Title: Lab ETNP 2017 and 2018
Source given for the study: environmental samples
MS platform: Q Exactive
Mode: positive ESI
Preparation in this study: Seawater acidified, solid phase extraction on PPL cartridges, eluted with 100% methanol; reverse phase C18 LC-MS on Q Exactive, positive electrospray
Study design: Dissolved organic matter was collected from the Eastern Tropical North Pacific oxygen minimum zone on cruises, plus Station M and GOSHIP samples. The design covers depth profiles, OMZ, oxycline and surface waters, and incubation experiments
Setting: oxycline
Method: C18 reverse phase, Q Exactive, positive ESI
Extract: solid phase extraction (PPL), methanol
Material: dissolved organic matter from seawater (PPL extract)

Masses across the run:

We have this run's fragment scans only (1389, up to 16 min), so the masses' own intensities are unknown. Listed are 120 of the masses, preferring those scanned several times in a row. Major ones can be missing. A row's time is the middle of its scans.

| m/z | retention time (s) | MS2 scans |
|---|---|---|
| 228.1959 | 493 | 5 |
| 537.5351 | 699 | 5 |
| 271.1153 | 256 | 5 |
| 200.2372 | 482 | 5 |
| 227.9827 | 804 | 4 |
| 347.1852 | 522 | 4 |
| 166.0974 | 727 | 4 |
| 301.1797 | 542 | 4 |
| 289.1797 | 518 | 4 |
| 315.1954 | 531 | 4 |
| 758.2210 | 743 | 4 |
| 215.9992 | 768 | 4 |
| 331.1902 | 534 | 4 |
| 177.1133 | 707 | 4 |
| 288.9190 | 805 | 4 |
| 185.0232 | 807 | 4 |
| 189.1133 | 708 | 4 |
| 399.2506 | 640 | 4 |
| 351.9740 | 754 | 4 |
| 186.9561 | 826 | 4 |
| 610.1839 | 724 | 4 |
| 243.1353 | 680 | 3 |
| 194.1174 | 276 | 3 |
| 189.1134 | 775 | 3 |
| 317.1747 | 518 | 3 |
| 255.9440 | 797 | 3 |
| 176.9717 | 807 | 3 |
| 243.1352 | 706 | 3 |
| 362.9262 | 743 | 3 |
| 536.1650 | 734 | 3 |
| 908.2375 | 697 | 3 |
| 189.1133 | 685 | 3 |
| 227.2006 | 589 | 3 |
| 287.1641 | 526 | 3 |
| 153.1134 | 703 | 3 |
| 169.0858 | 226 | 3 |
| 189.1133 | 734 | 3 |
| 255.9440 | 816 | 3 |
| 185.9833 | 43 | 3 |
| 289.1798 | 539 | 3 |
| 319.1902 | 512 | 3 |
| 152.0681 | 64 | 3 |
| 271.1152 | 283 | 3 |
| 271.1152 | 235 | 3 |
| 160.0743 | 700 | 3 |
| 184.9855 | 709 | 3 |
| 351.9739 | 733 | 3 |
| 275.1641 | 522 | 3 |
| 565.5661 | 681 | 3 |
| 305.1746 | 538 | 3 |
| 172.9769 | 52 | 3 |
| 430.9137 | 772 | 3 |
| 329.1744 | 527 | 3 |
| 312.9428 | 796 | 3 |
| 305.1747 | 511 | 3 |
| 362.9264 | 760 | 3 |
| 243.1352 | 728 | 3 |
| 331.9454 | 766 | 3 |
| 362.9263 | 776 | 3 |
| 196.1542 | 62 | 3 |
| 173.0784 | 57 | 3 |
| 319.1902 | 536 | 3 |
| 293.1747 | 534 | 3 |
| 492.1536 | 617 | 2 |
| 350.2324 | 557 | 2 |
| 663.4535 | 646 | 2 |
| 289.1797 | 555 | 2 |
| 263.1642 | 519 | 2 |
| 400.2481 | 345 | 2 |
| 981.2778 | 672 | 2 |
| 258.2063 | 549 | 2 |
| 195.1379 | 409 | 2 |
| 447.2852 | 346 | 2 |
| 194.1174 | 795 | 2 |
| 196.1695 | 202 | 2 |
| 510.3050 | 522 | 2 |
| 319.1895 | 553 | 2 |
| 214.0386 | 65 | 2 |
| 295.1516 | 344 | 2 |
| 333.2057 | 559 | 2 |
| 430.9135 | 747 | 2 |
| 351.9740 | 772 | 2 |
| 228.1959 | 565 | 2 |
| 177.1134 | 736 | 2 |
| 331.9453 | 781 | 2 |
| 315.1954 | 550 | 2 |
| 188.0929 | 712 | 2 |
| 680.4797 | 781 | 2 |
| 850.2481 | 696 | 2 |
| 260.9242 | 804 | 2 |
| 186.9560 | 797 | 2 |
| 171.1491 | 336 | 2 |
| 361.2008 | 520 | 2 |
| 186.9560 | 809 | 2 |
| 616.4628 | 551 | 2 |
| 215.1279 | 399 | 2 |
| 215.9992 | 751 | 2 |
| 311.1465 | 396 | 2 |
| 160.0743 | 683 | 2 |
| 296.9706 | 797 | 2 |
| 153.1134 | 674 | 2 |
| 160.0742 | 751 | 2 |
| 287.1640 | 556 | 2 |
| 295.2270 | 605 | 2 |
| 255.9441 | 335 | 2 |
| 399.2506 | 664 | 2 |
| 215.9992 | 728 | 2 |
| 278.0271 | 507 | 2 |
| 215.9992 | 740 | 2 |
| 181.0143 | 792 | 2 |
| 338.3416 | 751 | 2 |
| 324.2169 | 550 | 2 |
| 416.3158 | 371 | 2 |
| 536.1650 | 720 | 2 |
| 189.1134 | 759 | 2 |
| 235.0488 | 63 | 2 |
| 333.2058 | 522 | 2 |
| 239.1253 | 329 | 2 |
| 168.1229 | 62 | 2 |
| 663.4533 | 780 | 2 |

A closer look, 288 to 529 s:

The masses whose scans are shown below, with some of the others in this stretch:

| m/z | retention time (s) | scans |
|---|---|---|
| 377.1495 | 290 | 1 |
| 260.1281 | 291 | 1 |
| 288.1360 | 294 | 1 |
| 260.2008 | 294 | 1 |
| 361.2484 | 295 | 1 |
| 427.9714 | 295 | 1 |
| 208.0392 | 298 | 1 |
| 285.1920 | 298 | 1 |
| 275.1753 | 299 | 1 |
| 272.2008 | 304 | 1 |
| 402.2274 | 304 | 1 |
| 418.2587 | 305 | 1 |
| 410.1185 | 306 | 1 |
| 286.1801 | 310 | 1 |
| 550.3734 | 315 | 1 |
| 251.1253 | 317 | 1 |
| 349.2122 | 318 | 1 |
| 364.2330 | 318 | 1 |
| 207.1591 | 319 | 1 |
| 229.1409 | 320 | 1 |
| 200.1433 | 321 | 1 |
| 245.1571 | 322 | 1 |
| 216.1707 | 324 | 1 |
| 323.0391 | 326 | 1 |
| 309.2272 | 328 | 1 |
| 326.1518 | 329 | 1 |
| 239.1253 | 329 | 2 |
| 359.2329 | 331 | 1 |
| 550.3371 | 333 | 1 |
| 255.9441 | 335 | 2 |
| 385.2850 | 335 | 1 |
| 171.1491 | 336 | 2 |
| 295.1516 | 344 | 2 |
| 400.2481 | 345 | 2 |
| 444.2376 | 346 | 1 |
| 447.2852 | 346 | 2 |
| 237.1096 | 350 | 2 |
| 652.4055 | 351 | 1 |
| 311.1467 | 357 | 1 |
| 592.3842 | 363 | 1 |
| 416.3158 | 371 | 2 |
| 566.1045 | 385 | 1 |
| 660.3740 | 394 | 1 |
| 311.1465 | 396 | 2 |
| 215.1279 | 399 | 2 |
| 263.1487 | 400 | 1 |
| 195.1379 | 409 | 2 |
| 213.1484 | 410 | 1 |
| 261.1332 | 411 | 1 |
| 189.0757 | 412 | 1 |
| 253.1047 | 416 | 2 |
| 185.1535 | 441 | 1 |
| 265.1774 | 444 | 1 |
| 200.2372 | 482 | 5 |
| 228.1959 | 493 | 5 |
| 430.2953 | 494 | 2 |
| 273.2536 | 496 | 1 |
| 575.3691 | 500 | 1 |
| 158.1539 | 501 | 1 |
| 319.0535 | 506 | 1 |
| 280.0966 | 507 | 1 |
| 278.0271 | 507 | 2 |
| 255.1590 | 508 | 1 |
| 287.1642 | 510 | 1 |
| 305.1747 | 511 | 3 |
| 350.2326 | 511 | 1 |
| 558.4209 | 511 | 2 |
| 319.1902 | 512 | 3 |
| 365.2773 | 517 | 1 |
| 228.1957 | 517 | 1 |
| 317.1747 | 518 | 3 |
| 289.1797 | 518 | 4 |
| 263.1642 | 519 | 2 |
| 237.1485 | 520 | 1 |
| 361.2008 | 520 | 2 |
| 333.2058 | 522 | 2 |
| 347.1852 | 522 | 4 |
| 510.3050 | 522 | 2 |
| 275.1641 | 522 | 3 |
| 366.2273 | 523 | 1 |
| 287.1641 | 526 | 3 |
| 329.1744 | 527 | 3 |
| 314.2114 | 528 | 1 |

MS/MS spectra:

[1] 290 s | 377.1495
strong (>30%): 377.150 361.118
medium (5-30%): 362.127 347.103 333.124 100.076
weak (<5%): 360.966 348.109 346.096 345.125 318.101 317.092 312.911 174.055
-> Assigned ions: 361.118 C21H17N2O4+, 347.103 C20H15N2O4+, 333.124 C20H17N2O3+, 100.076 C5H10NO+. Composition C22H21N2O4+; not identified further. Confidence 0.98.

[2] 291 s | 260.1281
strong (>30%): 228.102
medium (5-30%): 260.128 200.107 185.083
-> Likely formula C15H17NO3 ([M+H]+, ion C15H18NO3+). Confidence 0.96.

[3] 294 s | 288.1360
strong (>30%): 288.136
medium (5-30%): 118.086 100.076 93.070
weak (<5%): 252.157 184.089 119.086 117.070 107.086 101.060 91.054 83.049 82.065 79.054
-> Best ion formula, uncertain: C15H23KNO2+. This ion alone may not settle the call. Confidence 0.51.

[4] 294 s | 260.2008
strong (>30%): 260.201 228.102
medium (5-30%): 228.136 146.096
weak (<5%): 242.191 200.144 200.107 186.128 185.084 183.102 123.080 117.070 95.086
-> By mass alone: 146.096 C10H12N+, 123.080 C8H11O+, 117.070 C9H9+.

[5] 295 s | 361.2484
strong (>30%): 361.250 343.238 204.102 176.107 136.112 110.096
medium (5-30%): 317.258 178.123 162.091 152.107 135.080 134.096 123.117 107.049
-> Likely formula C21H32N2O3 ([M+H]+, ion C21H33N2O3+). Confidence 0.81.

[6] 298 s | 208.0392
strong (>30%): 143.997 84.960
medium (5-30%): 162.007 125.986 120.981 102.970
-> Likely calcium adduct ion: CaC7H10N3O2+. Confidence 0.80.

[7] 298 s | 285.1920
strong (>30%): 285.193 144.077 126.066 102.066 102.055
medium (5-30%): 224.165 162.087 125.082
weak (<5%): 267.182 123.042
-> Best ion formula, uncertain: C13H25N4O3+. Confidence 0.67.

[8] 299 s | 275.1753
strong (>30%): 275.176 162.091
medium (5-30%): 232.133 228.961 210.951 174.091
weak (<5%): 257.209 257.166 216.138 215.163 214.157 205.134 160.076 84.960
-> Likely formula C16H22N2O2 ([M+H]+, ion C16H23N2O2+). Confidence 0.93. Likely class: Indoles and derivatives.

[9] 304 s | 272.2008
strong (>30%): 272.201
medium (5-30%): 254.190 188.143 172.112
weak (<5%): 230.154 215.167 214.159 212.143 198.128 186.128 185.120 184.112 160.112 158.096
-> Likely formula C18H25NO ([M+H]+, ion C18H26NO+). Confidence 0.93.

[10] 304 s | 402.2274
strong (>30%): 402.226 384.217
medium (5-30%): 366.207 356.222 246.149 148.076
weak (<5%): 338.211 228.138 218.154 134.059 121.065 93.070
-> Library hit: C=CC1=CC2C3OC4(CCC(O4)C(C)CC(=O)C3O)CC(O)C3=NCCC32CC1; C23H31NO5; [M+H]+.

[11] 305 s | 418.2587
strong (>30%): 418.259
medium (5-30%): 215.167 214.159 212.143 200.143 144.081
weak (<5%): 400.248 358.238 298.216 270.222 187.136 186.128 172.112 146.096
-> Likely formula C24H35NO5 ([M+H]+, ion C24H36NO5+). Confidence 0.78.

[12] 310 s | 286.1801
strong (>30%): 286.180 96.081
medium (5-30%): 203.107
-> Likely formula C18H23NO2 ([M+H]+, ion C18H24NO2+). Confidence 0.74.

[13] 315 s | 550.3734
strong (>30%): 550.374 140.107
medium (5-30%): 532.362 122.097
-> Fragment formulas: 532.362 C31H50NO6+, 140.107 C8H14NO+, 122.097 C8H12N+. Likely formula C31H51NO7 ([M+H]+, ion C31H52NO7+). Confidence 0.79.

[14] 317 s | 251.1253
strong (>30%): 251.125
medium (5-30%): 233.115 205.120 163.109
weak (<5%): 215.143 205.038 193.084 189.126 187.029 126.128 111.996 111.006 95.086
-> Fragments: 233.115 C12H18NaO3+, 205.120 C11H18NaO2+, 193.084 C9H14NaO3+, 163.109 C9H16NaO+. Likely formula C12H20O4 ([M+Na]+, ion C12H20NaO4+). Confidence 0.98.

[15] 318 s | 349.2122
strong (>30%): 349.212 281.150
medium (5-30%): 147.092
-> Fragments: 281.150 C14H21N2O4+, 147.092 C9H11N2+. Composition C19H29N2O4+; not identified further. Confidence 0.99.

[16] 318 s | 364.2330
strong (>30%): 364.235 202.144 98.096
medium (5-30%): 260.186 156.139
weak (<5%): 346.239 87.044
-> Likely formula C17H33NO7 ([M+H]+, ion C17H34NO7+). Confidence 0.88.

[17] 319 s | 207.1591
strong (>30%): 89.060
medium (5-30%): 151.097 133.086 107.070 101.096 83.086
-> Fragment formulas: 101.096 C6H13O+, 89.060 C4H9O2+. C10H22O4, seen as [M+H]+; assigned to Triethylene glycol monobutyl ether, CCCCOCCOCCOCCO. Confidence 0.98.
Possible structures for C10H22O4 [M+H]+ (probability): Triethylene glycol monobutyl ether, CCCCOCCOCCOCCO (0.98); something else (0.02)

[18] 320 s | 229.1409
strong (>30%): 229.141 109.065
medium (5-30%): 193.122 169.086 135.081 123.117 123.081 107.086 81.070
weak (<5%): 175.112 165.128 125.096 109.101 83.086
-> Comes out with scan 17, and together they fit one molecule, C10H22O4, as [M+H]+ there and [M+Na]+ here. Tentatively Triethylene glycol monobutyl ether, CCCCOCCOCCOCCO (C10H22O4, [M+Na]+). This ion alone may not settle the call. Confidence 0.50.

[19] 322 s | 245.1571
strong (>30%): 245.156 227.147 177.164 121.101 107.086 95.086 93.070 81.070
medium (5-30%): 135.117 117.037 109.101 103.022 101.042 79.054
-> Composition C13H25O2S+; not identified further. Confidence 0.98.

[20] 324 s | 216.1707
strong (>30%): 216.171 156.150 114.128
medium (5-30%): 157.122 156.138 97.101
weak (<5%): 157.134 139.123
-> Likely formula C10H21N3O2 ([M+H]+, ion C10H22N3O2+). Confidence 0.99.

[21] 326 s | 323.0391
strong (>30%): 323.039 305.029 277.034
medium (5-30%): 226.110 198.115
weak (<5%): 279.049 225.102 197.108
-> Likely formula C14H15BrN2O2 ([M+H]+, ion C14H16BrN2O2+). Confidence 0.87.

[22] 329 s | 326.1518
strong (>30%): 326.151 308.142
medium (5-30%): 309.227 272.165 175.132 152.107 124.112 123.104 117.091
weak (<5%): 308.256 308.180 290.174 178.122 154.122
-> Best ion formula, uncertain: C17H25ClNO3+. Confidence 0.67.

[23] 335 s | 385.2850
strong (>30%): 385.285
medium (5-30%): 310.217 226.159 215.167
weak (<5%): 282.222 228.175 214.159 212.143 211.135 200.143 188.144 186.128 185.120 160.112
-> Likely formula C24H36N2O2 ([M+H]+, ion C24H37N2O2+). Confidence 0.82.

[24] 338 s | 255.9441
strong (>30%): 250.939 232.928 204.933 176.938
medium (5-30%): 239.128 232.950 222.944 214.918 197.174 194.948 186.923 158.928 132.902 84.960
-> Reads as inorganic or metal-containing ion. Confidence 0.80.

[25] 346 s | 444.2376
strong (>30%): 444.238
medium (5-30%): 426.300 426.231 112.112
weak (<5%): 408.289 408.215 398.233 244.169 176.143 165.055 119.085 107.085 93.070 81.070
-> Best ion formula, uncertain: C25H34NO6+. A better scan would help confirm this.

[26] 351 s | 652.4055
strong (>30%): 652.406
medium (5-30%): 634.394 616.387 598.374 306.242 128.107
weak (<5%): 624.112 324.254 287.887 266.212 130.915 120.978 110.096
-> Fragment formulas: 634.394 C35H56NO9+, 598.374 C35H52NO7+, 128.107 C7H14NO+. Best ion formula, uncertain: C35H58NO10+. Confidence 0.70.

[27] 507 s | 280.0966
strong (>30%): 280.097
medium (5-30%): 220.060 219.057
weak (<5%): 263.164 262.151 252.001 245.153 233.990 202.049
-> Likely calcium adduct ion: CaC11H18N3O3+. Confidence 0.67.

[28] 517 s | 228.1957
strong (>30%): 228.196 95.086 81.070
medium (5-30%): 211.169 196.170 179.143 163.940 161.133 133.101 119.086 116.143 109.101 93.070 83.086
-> Fragment formulas: 95.086 C7H11+, 81.070 C6H9+. Composition C13H26NO2+; not identified further. Confidence 1.00.

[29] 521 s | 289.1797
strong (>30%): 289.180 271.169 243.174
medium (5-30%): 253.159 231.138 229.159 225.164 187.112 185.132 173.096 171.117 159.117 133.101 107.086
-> Peaks explained: 271.169 C18H23O2+, 243.174 C17H23O+, 229.159 C16H21O+, 225.164 C17H21+, 187.112 C13H15O+, 159.117 C12H15+. Composition C18H25O3+; not identified further. Confidence 1.00.

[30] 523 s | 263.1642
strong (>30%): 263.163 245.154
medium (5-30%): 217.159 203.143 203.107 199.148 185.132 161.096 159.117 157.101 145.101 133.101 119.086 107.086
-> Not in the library, but it fragments like parthenolide (C=C1C(=O)OC2C1CCC(C)=CCCC1(C)OC21) offset by +14.0157 = +CH2. (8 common, 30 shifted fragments) Ion C16H23O3+, neutral C16H22O3. Likely change: one more CH2 (methylated form or homolog). Treat the relationship as a lead only.

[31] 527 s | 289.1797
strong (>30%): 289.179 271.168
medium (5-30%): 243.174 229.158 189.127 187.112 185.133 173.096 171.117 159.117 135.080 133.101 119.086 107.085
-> Composition C18H25O3+; not identified further. Confidence 1.00.

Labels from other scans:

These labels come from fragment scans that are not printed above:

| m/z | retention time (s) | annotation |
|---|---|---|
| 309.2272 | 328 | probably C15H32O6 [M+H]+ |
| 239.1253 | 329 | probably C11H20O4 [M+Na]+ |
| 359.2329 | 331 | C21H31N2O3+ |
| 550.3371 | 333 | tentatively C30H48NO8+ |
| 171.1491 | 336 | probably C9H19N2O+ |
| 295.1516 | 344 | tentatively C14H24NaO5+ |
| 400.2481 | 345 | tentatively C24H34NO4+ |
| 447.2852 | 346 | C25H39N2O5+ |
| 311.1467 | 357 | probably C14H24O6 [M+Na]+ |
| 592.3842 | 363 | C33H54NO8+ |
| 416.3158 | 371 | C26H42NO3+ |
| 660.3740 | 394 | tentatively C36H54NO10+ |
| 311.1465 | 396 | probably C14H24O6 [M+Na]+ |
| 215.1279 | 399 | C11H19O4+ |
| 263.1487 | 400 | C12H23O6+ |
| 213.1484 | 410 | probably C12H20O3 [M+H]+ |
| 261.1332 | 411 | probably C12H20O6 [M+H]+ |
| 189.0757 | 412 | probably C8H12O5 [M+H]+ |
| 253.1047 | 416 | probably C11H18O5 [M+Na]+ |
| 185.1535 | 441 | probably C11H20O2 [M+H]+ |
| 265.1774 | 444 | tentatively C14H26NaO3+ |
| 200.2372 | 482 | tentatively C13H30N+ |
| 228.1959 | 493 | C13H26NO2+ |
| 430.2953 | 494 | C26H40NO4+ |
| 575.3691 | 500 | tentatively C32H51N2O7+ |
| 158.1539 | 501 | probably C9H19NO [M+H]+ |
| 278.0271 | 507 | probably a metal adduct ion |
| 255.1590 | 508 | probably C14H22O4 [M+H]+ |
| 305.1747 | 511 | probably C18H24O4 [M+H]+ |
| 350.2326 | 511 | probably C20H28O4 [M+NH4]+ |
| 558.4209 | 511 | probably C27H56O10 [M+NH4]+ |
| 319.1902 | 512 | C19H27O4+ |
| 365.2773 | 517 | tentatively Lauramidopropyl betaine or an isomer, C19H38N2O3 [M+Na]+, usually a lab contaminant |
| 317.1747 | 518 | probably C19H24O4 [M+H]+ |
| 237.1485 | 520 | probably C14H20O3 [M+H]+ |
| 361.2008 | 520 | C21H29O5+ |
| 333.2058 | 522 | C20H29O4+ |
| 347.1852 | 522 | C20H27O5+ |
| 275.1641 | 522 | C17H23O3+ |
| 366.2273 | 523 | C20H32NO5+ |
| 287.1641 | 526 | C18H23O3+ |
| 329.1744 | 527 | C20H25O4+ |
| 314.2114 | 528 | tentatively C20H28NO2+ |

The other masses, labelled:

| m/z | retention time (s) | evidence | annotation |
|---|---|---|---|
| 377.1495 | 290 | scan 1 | C22H21N2O4+ |
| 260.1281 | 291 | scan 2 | probably C15H17NO3 [M+H]+ |
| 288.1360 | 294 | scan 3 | tentatively C15H23KNO2+ |
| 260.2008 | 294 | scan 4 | unknown |
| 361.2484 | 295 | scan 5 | probably C21H32N2O3 [M+H]+ |
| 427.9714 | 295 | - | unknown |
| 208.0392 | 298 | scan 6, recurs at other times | probably a calcium adduct ion (perhaps background, or a peak's tail) |
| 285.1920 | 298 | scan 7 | tentatively C13H25N4O3+ |
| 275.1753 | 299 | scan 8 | probably C16H22N2O2 [M+H]+ |
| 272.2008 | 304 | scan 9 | probably C18H25NO [M+H]+ |
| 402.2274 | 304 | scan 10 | putatively C=CC1=CC2C3OC4(CCC(O4)C(C)CC(=O)C3O)CC(O)C3=NCCC32CC1, C23H31NO5 [M+H]+ |
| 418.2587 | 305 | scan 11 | probably C24H35NO5 [M+H]+ |
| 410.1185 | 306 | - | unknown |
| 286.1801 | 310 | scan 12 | probably C18H23NO2 [M+H]+ |
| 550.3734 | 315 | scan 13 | probably C31H51NO7 [M+H]+ |
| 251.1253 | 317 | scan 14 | probably C12H20O4 [M+Na]+ |
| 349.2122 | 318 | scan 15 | C19H29N2O4+ |
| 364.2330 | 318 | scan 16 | probably C17H33NO7 [M+H]+ |
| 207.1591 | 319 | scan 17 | Triethylene glycol monobutyl ether, C10H22O4 [M+H]+, usually a lab contaminant |
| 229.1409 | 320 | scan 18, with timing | probably [M+Na]+ of the molecule that gives 207.1591 (Triethylene glycol monobutyl ether), usually a lab contaminant |
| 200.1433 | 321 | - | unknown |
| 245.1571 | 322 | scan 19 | C13H25O2S+ |
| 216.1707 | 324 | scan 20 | probably C10H21N3O2 [M+H]+ |
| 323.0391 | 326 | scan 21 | probably C14H15BrN2O2 [M+H]+ |
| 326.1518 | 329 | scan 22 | tentatively C17H25ClNO3+ |
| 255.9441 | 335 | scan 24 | probably an inorganic or metal-containing ion |
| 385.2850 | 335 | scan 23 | probably C24H36N2O2 [M+H]+ |
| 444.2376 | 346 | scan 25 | tentatively C25H34NO6+ |
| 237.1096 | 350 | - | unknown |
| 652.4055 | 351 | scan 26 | tentatively C35H58NO10+ |
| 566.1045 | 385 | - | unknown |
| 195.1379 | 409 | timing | probably [M+H-H2O]+ of the molecule that gives 213.1484 (C12H20O3) |
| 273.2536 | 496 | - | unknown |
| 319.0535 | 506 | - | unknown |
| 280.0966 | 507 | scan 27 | probably a calcium adduct ion |
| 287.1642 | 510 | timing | probably [M+H-H2O]+ of the molecule that gives 305.1747 (C18H24O4) |
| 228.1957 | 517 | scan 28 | C13H26NO2+ |
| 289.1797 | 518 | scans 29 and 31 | C18H25O3+ |
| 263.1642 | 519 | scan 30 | C16H23O3+ |
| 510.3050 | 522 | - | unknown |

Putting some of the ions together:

- At 319 s, 2 masses probably come from one molecule, Triethylene glycol monobutyl ether (C10H22O4), usually a lab contaminant: 207.1591 [M+H]+ and 229.1409 [M+Na]+.
- At 410 s, 2 masses probably come from one molecule, C12H20O3: 213.1484 [M+H]+ and 195.1379 [M+H-H2O]+.
- At 511 s, 2 masses probably come from one molecule, C18H24O4: 305.1747 [M+H]+ and 287.1642 [M+H-H2O]+.